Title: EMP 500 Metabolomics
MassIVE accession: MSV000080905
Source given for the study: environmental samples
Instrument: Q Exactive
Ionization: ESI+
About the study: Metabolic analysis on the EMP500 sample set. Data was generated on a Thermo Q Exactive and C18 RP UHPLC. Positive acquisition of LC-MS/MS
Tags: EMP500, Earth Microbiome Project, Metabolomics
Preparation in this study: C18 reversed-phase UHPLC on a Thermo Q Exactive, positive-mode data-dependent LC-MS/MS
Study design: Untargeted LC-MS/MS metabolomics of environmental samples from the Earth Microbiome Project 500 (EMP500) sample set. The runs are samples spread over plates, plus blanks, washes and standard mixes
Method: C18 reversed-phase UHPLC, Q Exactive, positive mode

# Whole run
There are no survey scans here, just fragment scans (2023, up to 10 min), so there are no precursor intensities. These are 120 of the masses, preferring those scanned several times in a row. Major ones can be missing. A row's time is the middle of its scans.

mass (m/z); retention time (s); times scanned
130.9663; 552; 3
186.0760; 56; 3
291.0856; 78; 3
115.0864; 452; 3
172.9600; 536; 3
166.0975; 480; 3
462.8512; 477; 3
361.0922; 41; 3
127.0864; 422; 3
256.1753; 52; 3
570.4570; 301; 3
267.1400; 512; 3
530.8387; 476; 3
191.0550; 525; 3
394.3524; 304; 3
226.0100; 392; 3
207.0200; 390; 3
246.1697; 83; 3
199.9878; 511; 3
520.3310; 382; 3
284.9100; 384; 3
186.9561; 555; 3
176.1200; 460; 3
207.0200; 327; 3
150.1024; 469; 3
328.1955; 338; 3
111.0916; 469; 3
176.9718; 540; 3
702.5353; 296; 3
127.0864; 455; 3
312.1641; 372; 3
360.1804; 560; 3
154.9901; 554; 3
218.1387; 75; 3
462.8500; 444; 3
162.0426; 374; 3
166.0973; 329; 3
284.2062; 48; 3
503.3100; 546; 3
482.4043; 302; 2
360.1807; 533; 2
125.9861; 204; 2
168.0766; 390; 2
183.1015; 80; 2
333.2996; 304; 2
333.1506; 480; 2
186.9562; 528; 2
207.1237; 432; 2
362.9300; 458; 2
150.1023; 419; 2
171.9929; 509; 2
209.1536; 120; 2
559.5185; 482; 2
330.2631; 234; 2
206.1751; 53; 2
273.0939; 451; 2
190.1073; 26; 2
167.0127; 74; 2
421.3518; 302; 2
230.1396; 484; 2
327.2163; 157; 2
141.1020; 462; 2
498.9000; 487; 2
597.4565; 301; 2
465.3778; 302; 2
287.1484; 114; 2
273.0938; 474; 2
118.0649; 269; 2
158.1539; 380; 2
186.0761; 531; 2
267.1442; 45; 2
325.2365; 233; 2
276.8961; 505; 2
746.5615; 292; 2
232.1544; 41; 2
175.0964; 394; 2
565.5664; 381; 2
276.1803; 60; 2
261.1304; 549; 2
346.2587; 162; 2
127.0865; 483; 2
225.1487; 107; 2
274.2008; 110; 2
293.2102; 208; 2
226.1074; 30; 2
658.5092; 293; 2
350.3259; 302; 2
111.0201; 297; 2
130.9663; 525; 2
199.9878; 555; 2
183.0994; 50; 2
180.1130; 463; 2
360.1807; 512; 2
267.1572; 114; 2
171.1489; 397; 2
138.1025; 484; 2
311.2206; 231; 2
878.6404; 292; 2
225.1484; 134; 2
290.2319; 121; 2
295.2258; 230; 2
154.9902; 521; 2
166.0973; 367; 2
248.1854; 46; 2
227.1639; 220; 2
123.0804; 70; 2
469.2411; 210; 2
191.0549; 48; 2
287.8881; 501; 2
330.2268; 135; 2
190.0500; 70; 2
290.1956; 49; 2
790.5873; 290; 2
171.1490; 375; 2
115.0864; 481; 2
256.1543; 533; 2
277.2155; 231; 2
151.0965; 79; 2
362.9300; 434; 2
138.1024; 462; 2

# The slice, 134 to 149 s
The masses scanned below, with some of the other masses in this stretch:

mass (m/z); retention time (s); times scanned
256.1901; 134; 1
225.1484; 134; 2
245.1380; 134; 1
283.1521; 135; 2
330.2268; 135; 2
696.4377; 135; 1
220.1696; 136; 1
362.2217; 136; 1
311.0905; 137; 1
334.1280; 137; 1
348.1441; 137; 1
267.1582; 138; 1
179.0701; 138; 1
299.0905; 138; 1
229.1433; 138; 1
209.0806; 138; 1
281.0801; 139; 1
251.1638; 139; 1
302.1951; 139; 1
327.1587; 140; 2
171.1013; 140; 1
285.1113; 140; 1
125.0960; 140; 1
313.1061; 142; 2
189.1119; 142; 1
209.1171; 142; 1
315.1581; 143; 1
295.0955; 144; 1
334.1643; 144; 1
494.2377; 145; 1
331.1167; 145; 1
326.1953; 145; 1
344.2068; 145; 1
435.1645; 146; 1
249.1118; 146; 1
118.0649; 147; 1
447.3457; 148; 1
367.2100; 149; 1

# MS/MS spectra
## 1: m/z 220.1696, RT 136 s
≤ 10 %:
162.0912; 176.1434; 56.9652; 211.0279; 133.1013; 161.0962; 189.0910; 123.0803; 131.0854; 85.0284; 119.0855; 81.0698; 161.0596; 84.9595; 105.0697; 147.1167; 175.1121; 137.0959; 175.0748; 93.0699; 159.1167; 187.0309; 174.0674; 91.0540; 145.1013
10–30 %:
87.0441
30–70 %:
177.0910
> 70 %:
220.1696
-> Tentative composition C14H22NO+.

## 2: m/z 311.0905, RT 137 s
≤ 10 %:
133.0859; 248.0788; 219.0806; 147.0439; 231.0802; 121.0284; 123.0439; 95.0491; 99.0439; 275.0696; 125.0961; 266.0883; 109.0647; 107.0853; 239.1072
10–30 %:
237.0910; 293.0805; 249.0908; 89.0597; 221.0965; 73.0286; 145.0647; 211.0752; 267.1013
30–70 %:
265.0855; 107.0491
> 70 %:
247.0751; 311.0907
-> Likely formula C18H14O5 ([M+H]+, ion C18H15O5+). Estimated probability 0.76.
Annotated peaks: 73.0286 = C3H5O2+ | 95.0491 = C6H7O+ | 99.0439 = C5H7O2+ | 107.0491 = C7H7O+ | 121.0284 = C7H5O2+ | 123.0439 = C7H7O2+ | 145.0647 = C10H9O+ | 147.0439 = C9H7O2+ | 211.0752 = C14H11O2+ | 219.0806 = C16H11O+ (loss of C2H4O4) | 221.0965 = C16H13O+ (loss of C2H2O4) | 231.0802 = C17H11O+ (loss of CH4O4) | 237.0910 = C16H13O2+ (loss of C2H2O3) | 247.0751 = C17H11O2+ (loss of CH2O2 + H2O) | 249.0908 = C17H13O2+ (loss of CH2O3) | 265.0855 = C17H13O3+ (loss of CH2O2) | 267.1013 = C17H15O3+ (loss of CO2) | 275.0696 = C18H11O3+ (loss of 2 H2O) | 293.0805 = C18H13O4+ (loss of H2O) | 311.0907 = C18H15O5+ precursor

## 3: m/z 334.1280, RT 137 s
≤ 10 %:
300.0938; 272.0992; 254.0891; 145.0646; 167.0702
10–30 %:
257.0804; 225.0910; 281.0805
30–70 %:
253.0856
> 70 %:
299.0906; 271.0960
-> Likely formula C17H16O6 ([M+NH4]+, ion C17H20NO6+). Estimated probability 0.98.
Annotated peaks: 225.0910 = C15H13O2+ | 253.0856 = C16H13O3+ | 257.0804 = C15H13O4+ (loss of C2H7NO2) | 271.0960 = C16H15O4+ (loss of CH5NO2) | 281.0805 = C17H13O4+ (loss of 2 H2O + NH3) | 299.0906 = C17H15O5+ (loss of H2O + NH3)
Ranked candidates for C17H16O6 [M+NH4]+: O=C(O)Cc1cc(Cc2ccc(O)c(CC(=O)O)c2)ccc1O 0.20 | O=C(O)CCc1ccc(O)c(-c2cc(CC(=O)O)ccc2O)c1 (in silico) 0.04 | not listed 0.76

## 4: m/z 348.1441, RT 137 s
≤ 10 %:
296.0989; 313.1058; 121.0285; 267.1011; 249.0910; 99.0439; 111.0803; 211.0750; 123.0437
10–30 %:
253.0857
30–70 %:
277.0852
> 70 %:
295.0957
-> Likely formula C18H18O6 ([M+NH4]+, ion C18H22NO6+). Estimated probability 0.94.
Annotated peaks: 121.0285 = C7H5O2+ | 253.0857 = C16H13O3+ | 267.1011 = C17H15O3+ | 277.0852 = C18H13O3+ | 295.0957 = C18H15O4+ (loss of 2 H2O + NH3) | 313.1058 = C18H17O5+ (loss of H2O + NH3)
Ranked candidates for C18H18O6 [M+NH4]+: O=C(O)CCc1ccc(Oc2cc(CCC(=O)O)ccc2O)cc1 0.09 | O=C(O)CCc1ccc(O)c(-c2cc(CCC(=O)O)ccc2O)c1 0.08 | O=C(O)CC(c1cccc(O)c1)C(CC(=O)O)c1cccc(O)c1 (in silico) 0.03 | not listed 0.80

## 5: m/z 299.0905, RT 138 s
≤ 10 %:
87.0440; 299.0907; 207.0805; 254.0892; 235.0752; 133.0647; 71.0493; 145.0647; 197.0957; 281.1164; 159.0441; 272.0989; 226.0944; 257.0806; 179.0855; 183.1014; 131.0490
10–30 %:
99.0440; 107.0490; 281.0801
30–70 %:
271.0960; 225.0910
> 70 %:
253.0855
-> Appears at about the same time as scan 3, and together they fit one molecule, C17H16O6, as [M+NH4]+ there and [M+H-H2O]+ here. That would make the ion C17H15O5+.
Annotated peaks: 71.0493 = C4H7O+ | 87.0440 = C4H7O2+ | 99.0440 = C5H7O2+ | 107.0490 = C7H7O+ | 133.0647 = C9H9O+ | 145.0647 = C10H9O+ | 159.0441 = C10H7O2+ | 197.0957 = C14H13O+ | 207.0805 = C15H11O+ (loss of C2H4O4) | 225.0910 = C15H13O2+ (loss of C2H2O3) | 235.0752 = C16H11O2+ (loss of CH2O2 + H2O) | 253.0855 = C16H13O3+ (loss of CH2O2) | 271.0960 = C16H15O4+ (loss of CO) | 281.0801 = C17H13O4+ (loss of H2O) | 299.0907 = C17H15O5+ precursor

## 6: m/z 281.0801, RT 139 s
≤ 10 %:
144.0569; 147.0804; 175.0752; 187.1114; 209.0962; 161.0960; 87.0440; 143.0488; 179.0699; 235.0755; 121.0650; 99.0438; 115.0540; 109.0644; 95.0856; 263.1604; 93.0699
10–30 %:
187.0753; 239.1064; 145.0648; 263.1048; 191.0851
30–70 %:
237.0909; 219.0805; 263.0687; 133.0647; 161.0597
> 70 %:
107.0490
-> The ion is C17H13O4+. Estimated probability 1.00.
Annotated peaks: 107.0490 = C7H7O+ | 133.0647 = C9H9O+ | 143.0488 = C10H7O+ | 145.0648 = C10H9O+ | 161.0597 = C10H9O2+ | 191.0851 = C15H11+ (loss of C2H2O4) | 209.0962 = C15H13O+ (loss of C2O3) | 219.0805 = C16H11O+ (loss of CH2O3) | 235.0755 = C16H11O2+ (loss of CH2O2) | 237.0909 = C16H13O2+ (loss of CO2)

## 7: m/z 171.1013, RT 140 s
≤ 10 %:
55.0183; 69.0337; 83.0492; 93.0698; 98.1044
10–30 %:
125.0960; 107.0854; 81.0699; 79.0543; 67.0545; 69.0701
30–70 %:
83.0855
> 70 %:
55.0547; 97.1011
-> The ion is C9H15O3+. Estimated probability 1.00. Class: Lactones.
Annotated peaks: 55.0183 = C3H3O+ | 55.0547 = C4H7+ | 67.0545 = C5H7+ | 69.0337 = C4H5O+ | 69.0701 = C5H9+ | 79.0543 = C6H7+ (loss of C3H8O3) | 81.0699 = C6H9+ (loss of C3H6O3) | 83.0492 = C5H7O+ (loss of C4H8O2) | 83.0855 = C6H11+ (loss of C3H4O3) | 93.0698 = C7H9+ (loss of C2H6O3) | 97.1011 = C7H13+ (loss of C2H2O3) | 107.0854 = C8H11+ (loss of CH2O2 + H2O) | 125.0960 = C8H13O+ (loss of CH2O2)

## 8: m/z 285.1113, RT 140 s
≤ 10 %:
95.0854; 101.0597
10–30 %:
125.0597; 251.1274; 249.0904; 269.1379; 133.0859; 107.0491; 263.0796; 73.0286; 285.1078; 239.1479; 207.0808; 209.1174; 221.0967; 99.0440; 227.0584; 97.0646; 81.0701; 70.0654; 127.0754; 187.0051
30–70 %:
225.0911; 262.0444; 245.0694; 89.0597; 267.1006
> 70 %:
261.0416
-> Mass differences fit H2O to 267.1006, 2 H2O to 249.0904, C2H4O2 to 225.0911, CH2O2 + H2O to 221.0967. Fragments with one fitting formula: 133.0859 C6H13O3+, 127.0754 C7H11O2+, 125.0597 C7H9O2+, 107.0491 C7H7O+, 101.0597 C5H9O2+, 95.0854 C7H11+, 89.0597 C4H9O2+, 81.0701 C6H9+, 73.0286 C3H5O2+, 70.0654 C4H8N+. Often a marker: 133.0859 (polyethylene glycol unit), 89.0597 (polyethylene glycol unit); isomers are possible.

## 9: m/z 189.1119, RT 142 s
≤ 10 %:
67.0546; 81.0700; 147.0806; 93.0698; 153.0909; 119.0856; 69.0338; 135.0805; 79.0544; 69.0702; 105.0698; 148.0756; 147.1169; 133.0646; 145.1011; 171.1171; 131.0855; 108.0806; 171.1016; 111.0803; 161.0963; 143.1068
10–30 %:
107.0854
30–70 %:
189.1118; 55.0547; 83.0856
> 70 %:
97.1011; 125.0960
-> Likely formula C9H16O4 ([M+H]+, ion C9H17O4+). Estimated probability 0.95. Class: Fatty Acyls.
Annotated peaks: 55.0547 = C4H7+ | 67.0546 = C5H7+ | 69.0338 = C4H5O+ | 69.0702 = C5H9+ | 79.0544 = C6H7+ | 81.0700 = C6H9+ | 83.0856 = C6H11+ | 93.0698 = C7H9+ | 97.1011 = C7H13+ (loss of C2H4O4) | 105.0698 = C8H9+ | 107.0854 = C8H11+ | 111.0803 = C7H11O+ (loss of C2H6O3) | 125.0960 = C8H13O+ (loss of CH2O2 + H2O) | 135.0805 = C9H11O+ (loss of 3 H2O) | 143.1068 = C8H15O2+ (loss of CH2O2) | 153.0909 = C9H13O2+ (loss of 2 H2O) | 171.1016 = C9H15O3+ (loss of H2O) | 189.1118 = C9H17O4+ precursor
Ranked candidates for C9H16O4 [M+H]+: Azelaic acid, O=C(O)CCCCCCCC(=O)O 0.50 | 3-ethylheptanedioic acid, CCC(CCCC(=O)O)CC(=O)O 0.03 | 3,4-dimethylheptanedioic acid, CC(CCC(=O)O)C(C)CC(=O)O 0.03 | not listed 0.44

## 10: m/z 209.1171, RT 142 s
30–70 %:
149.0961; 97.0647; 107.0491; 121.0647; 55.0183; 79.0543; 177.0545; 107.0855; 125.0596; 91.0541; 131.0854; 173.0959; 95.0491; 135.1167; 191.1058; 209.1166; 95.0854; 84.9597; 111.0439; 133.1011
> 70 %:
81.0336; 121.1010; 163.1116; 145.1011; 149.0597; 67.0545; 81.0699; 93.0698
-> The ion is C12H17O3+. Estimated probability 1.00.
Annotated peaks: 55.0183 = C3H3O+ | 67.0545 = C5H7+ | 79.0543 = C6H7+ | 81.0336 = C5H5O+ | 81.0699 = C6H9+ | 91.0541 = C7H7+ | 93.0698 = C7H9+ | 95.0491 = C6H7O+ | 95.0854 = C7H11+ | 97.0647 = C6H9O+ | 107.0491 = C7H7O+ | 107.0855 = C8H11+ | 111.0439 = C6H7O2+ (loss of C6H10O) | 121.0647 = C8H9O+ (loss of C4H8O2) | 121.1010 = C9H13+ (loss of C3H4O3) | 125.0596 = C7H9O2+ (loss of C5H8O) | 131.0854 = C10H11+ (loss of C2H6O3) | 133.1011 = C10H13+ (loss of C2H4O3) | 135.1167 = C10H15+ (loss of C2H2O3) | 145.1011 = C11H13+ (loss of CH2O2 + H2O) | 149.0597 = C9H9O2+ (loss of C3H8O) | 149.0961 = C10H13O+ (loss of C2H4O2) | 163.1116 = C11H15O+ (loss of CH2O2) | 173.0959 = C12H13O+ (loss of 2 H2O) | 191.1058 = C12H15O2+ (loss of H2O) | 209.1166 = C12H17O3+ precursor

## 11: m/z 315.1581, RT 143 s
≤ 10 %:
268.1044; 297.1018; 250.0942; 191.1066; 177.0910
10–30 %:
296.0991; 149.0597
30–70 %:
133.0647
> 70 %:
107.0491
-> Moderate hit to Platyphyllonol, c1(CCC(=O)CC(O)CCc2ccc(O)cc2)ccc(O)cc1; C19H22O4 as [M+H]+. The formula is firmer than the structure. Compound class: Phenylpropanoids and polyketides > Diarylheptanoids.
Annotated peaks: 107.0491 = C7H7O+ | 133.0647 = C9H9O+

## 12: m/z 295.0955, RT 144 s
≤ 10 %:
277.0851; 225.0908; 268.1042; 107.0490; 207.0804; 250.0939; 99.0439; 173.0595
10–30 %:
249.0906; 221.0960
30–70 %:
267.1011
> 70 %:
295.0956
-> The ion is C18H15O4+. Estimated probability 1.00.
Annotated peaks: 107.0490 = C7H7O+ | 207.0804 = C15H11O+ (loss of C3H4O3) | 221.0960 = C16H13O+ (loss of C2H2O3) | 225.0908 = C15H13O2+ (loss of C3H2O2) | 249.0906 = C17H13O2+ (loss of CH2O2) | 267.1011 = C17H15O3+ (loss of CO) | 277.0851 = C18H13O3+ (loss of H2O) | 295.0956 = C18H15O4+ precursor

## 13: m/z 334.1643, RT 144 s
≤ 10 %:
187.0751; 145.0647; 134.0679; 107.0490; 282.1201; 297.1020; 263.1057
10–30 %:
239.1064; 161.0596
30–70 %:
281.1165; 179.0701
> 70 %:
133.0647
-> Likely formula C18H20O5 ([M+NH4]+, ion C18H24NO5+). Estimated probability 0.95.
Annotated peaks: 107.0490 = C7H7O+ | 133.0647 = C9H9O+ | 145.0647 = C10H9O+ | 161.0596 = C10H9O2+ | 179.0701 = C10H11O3+ | 187.0751 = C12H11O2+ | 239.1064 = C16H15O2+ | 281.1165 = C18H17O3+ (loss of 2 H2O + NH3)

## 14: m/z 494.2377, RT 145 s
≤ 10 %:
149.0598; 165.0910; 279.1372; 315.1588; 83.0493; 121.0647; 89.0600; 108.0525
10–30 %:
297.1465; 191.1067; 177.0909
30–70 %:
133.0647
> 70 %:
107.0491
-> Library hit: 1,7-bis(4-hydroxyphenyl)-5-[(2R,3R,4S,5S,6R)-3,4,5-trihydroxy-6-(hydroxymethyl)oxan-2-yl]oxyheptan-3-one; C25H32O9; [M+NH4]+; O=C(CCc1ccc(O)cc1)CC(CCc1ccc(O)cc1)OC1OC(CO)C(O)C(O)C1O. Isomers are not excluded. Class: Phenylpropanoids and polyketides > Diarylheptanoids.
Annotated peaks: 107.0491 = C7H7O+ | 121.0647 = C8H9O+ | 133.0647 = C9H9O+ | 149.0598 = C9H9O2+ | 165.0910 = C10H13O2+ | 177.0909 = C11H13O2+ | 191.1067 = C12H15O2+ | 315.1588 = C19H23O4+

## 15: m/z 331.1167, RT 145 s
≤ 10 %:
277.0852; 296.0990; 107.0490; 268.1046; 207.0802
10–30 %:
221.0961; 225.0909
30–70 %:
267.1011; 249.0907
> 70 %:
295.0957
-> Likely formula C18H18O6 ([M+H]+, ion C18H19O6+). Estimated probability 0.91.
Annotated peaks: 107.0490 = C7H7O+ | 221.0961 = C16H13O+ | 225.0909 = C15H13O2+ | 249.0907 = C17H13O2+ | 267.1011 = C17H15O3+ (loss of CH2O2 + H2O) | 277.0852 = C18H13O3+ (loss of 3 H2O) | 295.0957 = C18H15O4+ (loss of 2 H2O)
Ranked candidates for C18H18O6 [M+H]+: O=C(O)CCc1ccc(O)c(-c2cc(CCC(=O)O)ccc2O)c1 0.26 | O=C(O)CCc1ccc(Oc2cc(CCC(=O)O)ccc2O)cc1 0.08 | not listed 0.66

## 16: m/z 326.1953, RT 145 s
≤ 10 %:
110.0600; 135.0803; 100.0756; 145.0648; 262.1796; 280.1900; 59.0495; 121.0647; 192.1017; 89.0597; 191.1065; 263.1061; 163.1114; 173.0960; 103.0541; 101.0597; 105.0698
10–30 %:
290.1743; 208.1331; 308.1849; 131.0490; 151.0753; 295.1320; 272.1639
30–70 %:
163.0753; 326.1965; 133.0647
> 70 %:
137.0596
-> The ion is C17H28NO5+. Estimated probability 0.99.
Annotated peaks: 59.0495 = C3H7O+ | 100.0756 = C5H10NO+ | 101.0597 = C5H9O2+ | 103.0541 = C8H7+ | 110.0600 = C6H8NO+ | 121.0647 = C8H9O+ | 131.0490 = C9H7O+ | 133.0647 = C9H9O+ | 135.0803 = C9H11O+ | 137.0596 = C8H9O2+ | 145.0648 = C10H9O+ | 151.0753 = C9H11O2+ | 163.0753 = C10H11O2+ | 163.1114 = C11H15O+ | 173.0960 = C12H13O+ | 191.1065 = C12H15O2+ | 192.1017 = C11H14NO2+ | 208.1331 = C12H18NO2+ | 262.1796 = C16H24NO2+ (loss of CH2O2 + H2O) | 272.1639 = C17H22NO2+ (loss of 3 H2O) | 280.1900 = C16H26NO3+ (loss of CH2O2) | 290.1743 = C17H24NO3+ (loss of 2 H2O) | 308.1849 = C17H26NO4+ (loss of H2O) | 326.1965 = C17H28NO5+ precursor

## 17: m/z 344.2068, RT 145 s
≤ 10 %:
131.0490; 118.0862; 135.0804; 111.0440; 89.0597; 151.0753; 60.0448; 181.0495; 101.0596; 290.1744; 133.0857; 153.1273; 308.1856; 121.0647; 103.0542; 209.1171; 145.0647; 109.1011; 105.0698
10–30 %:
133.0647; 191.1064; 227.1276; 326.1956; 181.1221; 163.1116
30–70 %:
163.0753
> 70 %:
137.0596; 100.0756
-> Likely formula C17H29NO6 ([M+H]+, ion C17H30NO6+). Estimated probability 0.85.
Annotated peaks: 60.0448 = C2H6NO+ | 89.0597 = C4H9O2+ | 100.0756 = C5H10NO+ | 101.0596 = C5H9O2+ | 111.0440 = C6H7O2+ | 118.0862 = C5H12NO2+ | 131.0490 = C9H7O+ | 133.0647 = C9H9O+ | 133.0857 = C6H13O3+ | 135.0804 = C9H11O+ | 137.0596 = C8H9O2+ | 151.0753 = C9H11O2+ | 153.1273 = C10H17O+ | 163.0753 = C10H11O2+ | 163.1116 = C11H15O+ | 181.0495 = C9H9O4+ | 181.1221 = C11H17O2+ | 227.1276 = C12H19O4+ | 290.1744 = C17H24NO3+ (loss of 3 H2O) | 308.1856 = C17H26NO4+ (loss of 2 H2O) | 326.1956 = C17H28NO5+ (loss of H2O)

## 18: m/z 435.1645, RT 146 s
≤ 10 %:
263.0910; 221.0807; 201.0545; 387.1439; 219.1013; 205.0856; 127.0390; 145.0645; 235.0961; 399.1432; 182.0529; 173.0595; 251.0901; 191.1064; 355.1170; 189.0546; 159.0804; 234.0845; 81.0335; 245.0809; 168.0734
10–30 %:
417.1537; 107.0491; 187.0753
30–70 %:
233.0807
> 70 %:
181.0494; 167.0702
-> Likely formula C22H26O9 ([M+H]+, ion C22H27O9+). Estimated probability 0.99. Class: Furanoid lignans.
Annotated peaks: 107.0491 = C7H7O+ | 127.0390 = C6H7O3+ | 145.0645 = C10H9O+ | 167.0702 = C9H11O3+ | 181.0494 = C9H9O4+ | 187.0753 = C12H11O2+ | 201.0545 = C12H9O3+ | 205.0856 = C12H13O3+ | 219.1013 = C13H15O3+ | 221.0807 = C12H13O4+ | 233.0807 = C13H13O4+ | 235.0961 = C13H15O4+ | 263.0910 = C14H15O5+ | 387.1439 = C21H23O7+ (loss of CH4O2) | 417.1537 = C22H25O8+ (loss of H2O)
Ranked candidates for C22H26O9 [M+H]+: Ciwujiatone, COc1cc(C(=O)C2COC(c3cc(OC)c(O)c(OC)c3)C2CO)cc(OC)c1O 0.45 | COc1cc(C2OCC3C2COC3(O)c2cc(OC)c(O)c(OC)c2)cc(OC)c1O (in silico) 0.03 | not listed 0.52

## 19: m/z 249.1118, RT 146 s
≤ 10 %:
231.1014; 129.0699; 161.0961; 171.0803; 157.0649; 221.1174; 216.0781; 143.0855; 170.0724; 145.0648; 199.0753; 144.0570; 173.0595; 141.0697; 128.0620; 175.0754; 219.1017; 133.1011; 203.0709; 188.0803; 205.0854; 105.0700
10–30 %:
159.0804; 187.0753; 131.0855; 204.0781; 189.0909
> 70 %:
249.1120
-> The ion is C14H17O4+. Estimated probability 1.00.
Annotated peaks: 105.0700 = C8H9+ | 128.0620 = C10H8+• | 129.0699 = C10H9+ | 131.0855 = C10H11+ | 133.1011 = C10H13+ | 141.0697 = C11H9+ | 143.0855 = C11H11+ | 144.0570 = C10H8O+• | 145.0648 = C10H9O+ | 157.0649 = C11H9O+ (loss of C3H8O3) | 159.0804 = C11H11O+ (loss of C3H6O3) | 161.0961 = C11H13O+ (loss of C3H4O3) | 170.0724 = C12H10O+• | 171.0803 = C12H11O+ (loss of C2H6O3) | 173.0595 = C11H9O2+ (loss of C3H8O2) | 175.0754 = C11H11O2+ (loss of C3H6O2) | 187.0753 = C12H11O2+ (loss of C2H6O2) | 189.0909 = C12H13O2+ (loss of C2H4O2) | 199.0753 = C13H11O2+ | 203.0709 = C12H11O3+ (loss of C2H6O) | 204.0781 = C12H12O3+• | 205.0854 = C12H13O3+ (loss of C2H4O) | 216.0781 = C13H12O3+• | 219.1017 = C13H15O3+ (loss of CH2O) | 221.1174 = C13H17O3+ (loss of CO) | 231.1014 = C14H15O3+ (loss of H2O) | 249.1120 = C14H17O4+ precursor

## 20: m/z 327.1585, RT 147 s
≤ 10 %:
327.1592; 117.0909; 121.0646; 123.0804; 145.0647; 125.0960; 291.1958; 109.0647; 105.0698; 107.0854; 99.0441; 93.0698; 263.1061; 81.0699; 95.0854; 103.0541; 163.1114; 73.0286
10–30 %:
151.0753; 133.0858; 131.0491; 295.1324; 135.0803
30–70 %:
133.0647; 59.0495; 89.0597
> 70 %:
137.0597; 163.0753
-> The ion is C20H23O4+. Estimated probability 1.00.
Annotated peaks: 59.0495 = C3H7O+ | 73.0286 = C3H5O2+ | 81.0699 = C6H9+ | 93.0698 = C7H9+ | 95.0854 = C7H11+ | 99.0441 = C5H7O2+ | 103.0541 = C8H7+ | 105.0698 = C8H9+ | 107.0854 = C8H11+ | 109.0647 = C7H9O+ | 117.0909 = C6H13O2+ | 121.0646 = C8H9O+ | 123.0804 = C8H11O+ | 125.0960 = C8H13O+ | 131.0491 = C9H7O+ | 133.0647 = C9H9O+ | 135.0803 = C9H11O+ | 137.0597 = C8H9O2+ | 145.0647 = C10H9O+ | 151.0753 = C9H11O2+ | 163.0753 = C10H11O2+ | 163.1114 = C11H15O+ | 263.1061 = C18H15O2+ | 295.1324 = C19H19O3+ (loss of CH4O) | 327.1592 = C20H23O4+ precursor

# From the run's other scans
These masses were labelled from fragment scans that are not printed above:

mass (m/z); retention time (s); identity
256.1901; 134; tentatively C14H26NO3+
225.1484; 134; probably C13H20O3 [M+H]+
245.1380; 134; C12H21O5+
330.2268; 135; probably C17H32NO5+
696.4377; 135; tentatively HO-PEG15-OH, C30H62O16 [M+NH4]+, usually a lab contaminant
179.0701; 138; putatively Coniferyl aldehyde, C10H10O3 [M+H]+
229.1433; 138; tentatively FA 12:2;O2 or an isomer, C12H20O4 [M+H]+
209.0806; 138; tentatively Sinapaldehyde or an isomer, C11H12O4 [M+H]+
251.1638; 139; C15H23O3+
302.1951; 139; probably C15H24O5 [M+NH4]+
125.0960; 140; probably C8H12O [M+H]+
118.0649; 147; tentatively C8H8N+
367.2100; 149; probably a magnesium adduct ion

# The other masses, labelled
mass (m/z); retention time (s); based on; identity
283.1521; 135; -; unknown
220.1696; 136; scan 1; tentatively C14H22NO+
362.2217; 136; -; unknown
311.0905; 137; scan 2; probably C18H14O5 [M+H]+
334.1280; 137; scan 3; probably C17H16O6 [M+NH4]+
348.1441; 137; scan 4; probably C18H18O6 [M+NH4]+
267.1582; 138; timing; probably [M+H-H2O]+ of the molecule that gives 302.1951 (C15H24O5)
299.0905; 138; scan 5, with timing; probably [M+H-H2O]+ of the molecule that gives 334.1280 (C17H16O6)
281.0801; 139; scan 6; C17H13O4+
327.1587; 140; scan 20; C20H23O4+
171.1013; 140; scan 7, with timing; probably [M+H-H2O]+ of the molecule that gives 189.1119 (C9H16O4)
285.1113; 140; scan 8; unknown
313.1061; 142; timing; probably [M+H-H2O]+ of the molecule that gives 331.1167 (C18H18O6)
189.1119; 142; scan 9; probably C9H16O4 [M+H]+
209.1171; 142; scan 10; C12H17O3+
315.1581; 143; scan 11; tentatively Platyphyllonol or an isomer, C19H22O4 [M+H]+
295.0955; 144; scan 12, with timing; probably [M+H-2H2O]+ of the molecule that gives 331.1167 (C18H18O6)
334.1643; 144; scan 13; probably C18H20O5 [M+NH4]+
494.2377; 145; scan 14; putatively 1,7-bis(4-hydroxyphenyl)-5-[(2R,3R,4S,5S,6R)-3,4,5-trihydroxy-6-(hydroxymethyl)oxan-2-yl]oxyheptan-3-one or an isomer, C25H32O9 [M+NH4]+
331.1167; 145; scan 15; probably C18H18O6 [M+H]+
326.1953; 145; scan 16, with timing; probably [M+H-H2O]+ of the molecule that gives 344.2068 (C17H29NO6)
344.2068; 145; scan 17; probably C17H29NO6 [M+H]+
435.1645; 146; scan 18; probably C22H26O9 [M+H]+
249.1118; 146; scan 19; C14H17O4+
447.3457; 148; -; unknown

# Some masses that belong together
- At 137 s, 2 masses probably come from one molecule, C17H16O6: 334.1280 [M+NH4]+ and 299.0905 [M+H-H2O]+.
- At 139 s, 2 masses probably come from one molecule, C15H24O5: 302.1951 [M+NH4]+ and 267.1582 [M+H-H2O]+.
- At 142 s, 2 masses probably come from one molecule, C9H16O4: 189.1119 [M+H]+ and 171.1013 [M+H-H2O]+.
- At 145 s, 3 masses probably come from one molecule, C18H18O6: 331.1167 [M+H]+, 313.1061 [M+H-H2O]+ and 295.0955 [M+H-2H2O]+.
- At 145 s, 2 masses probably come from one molecule, C17H29NO6: 344.2068 [M+H]+ and 326.1953 [M+H-H2O]+.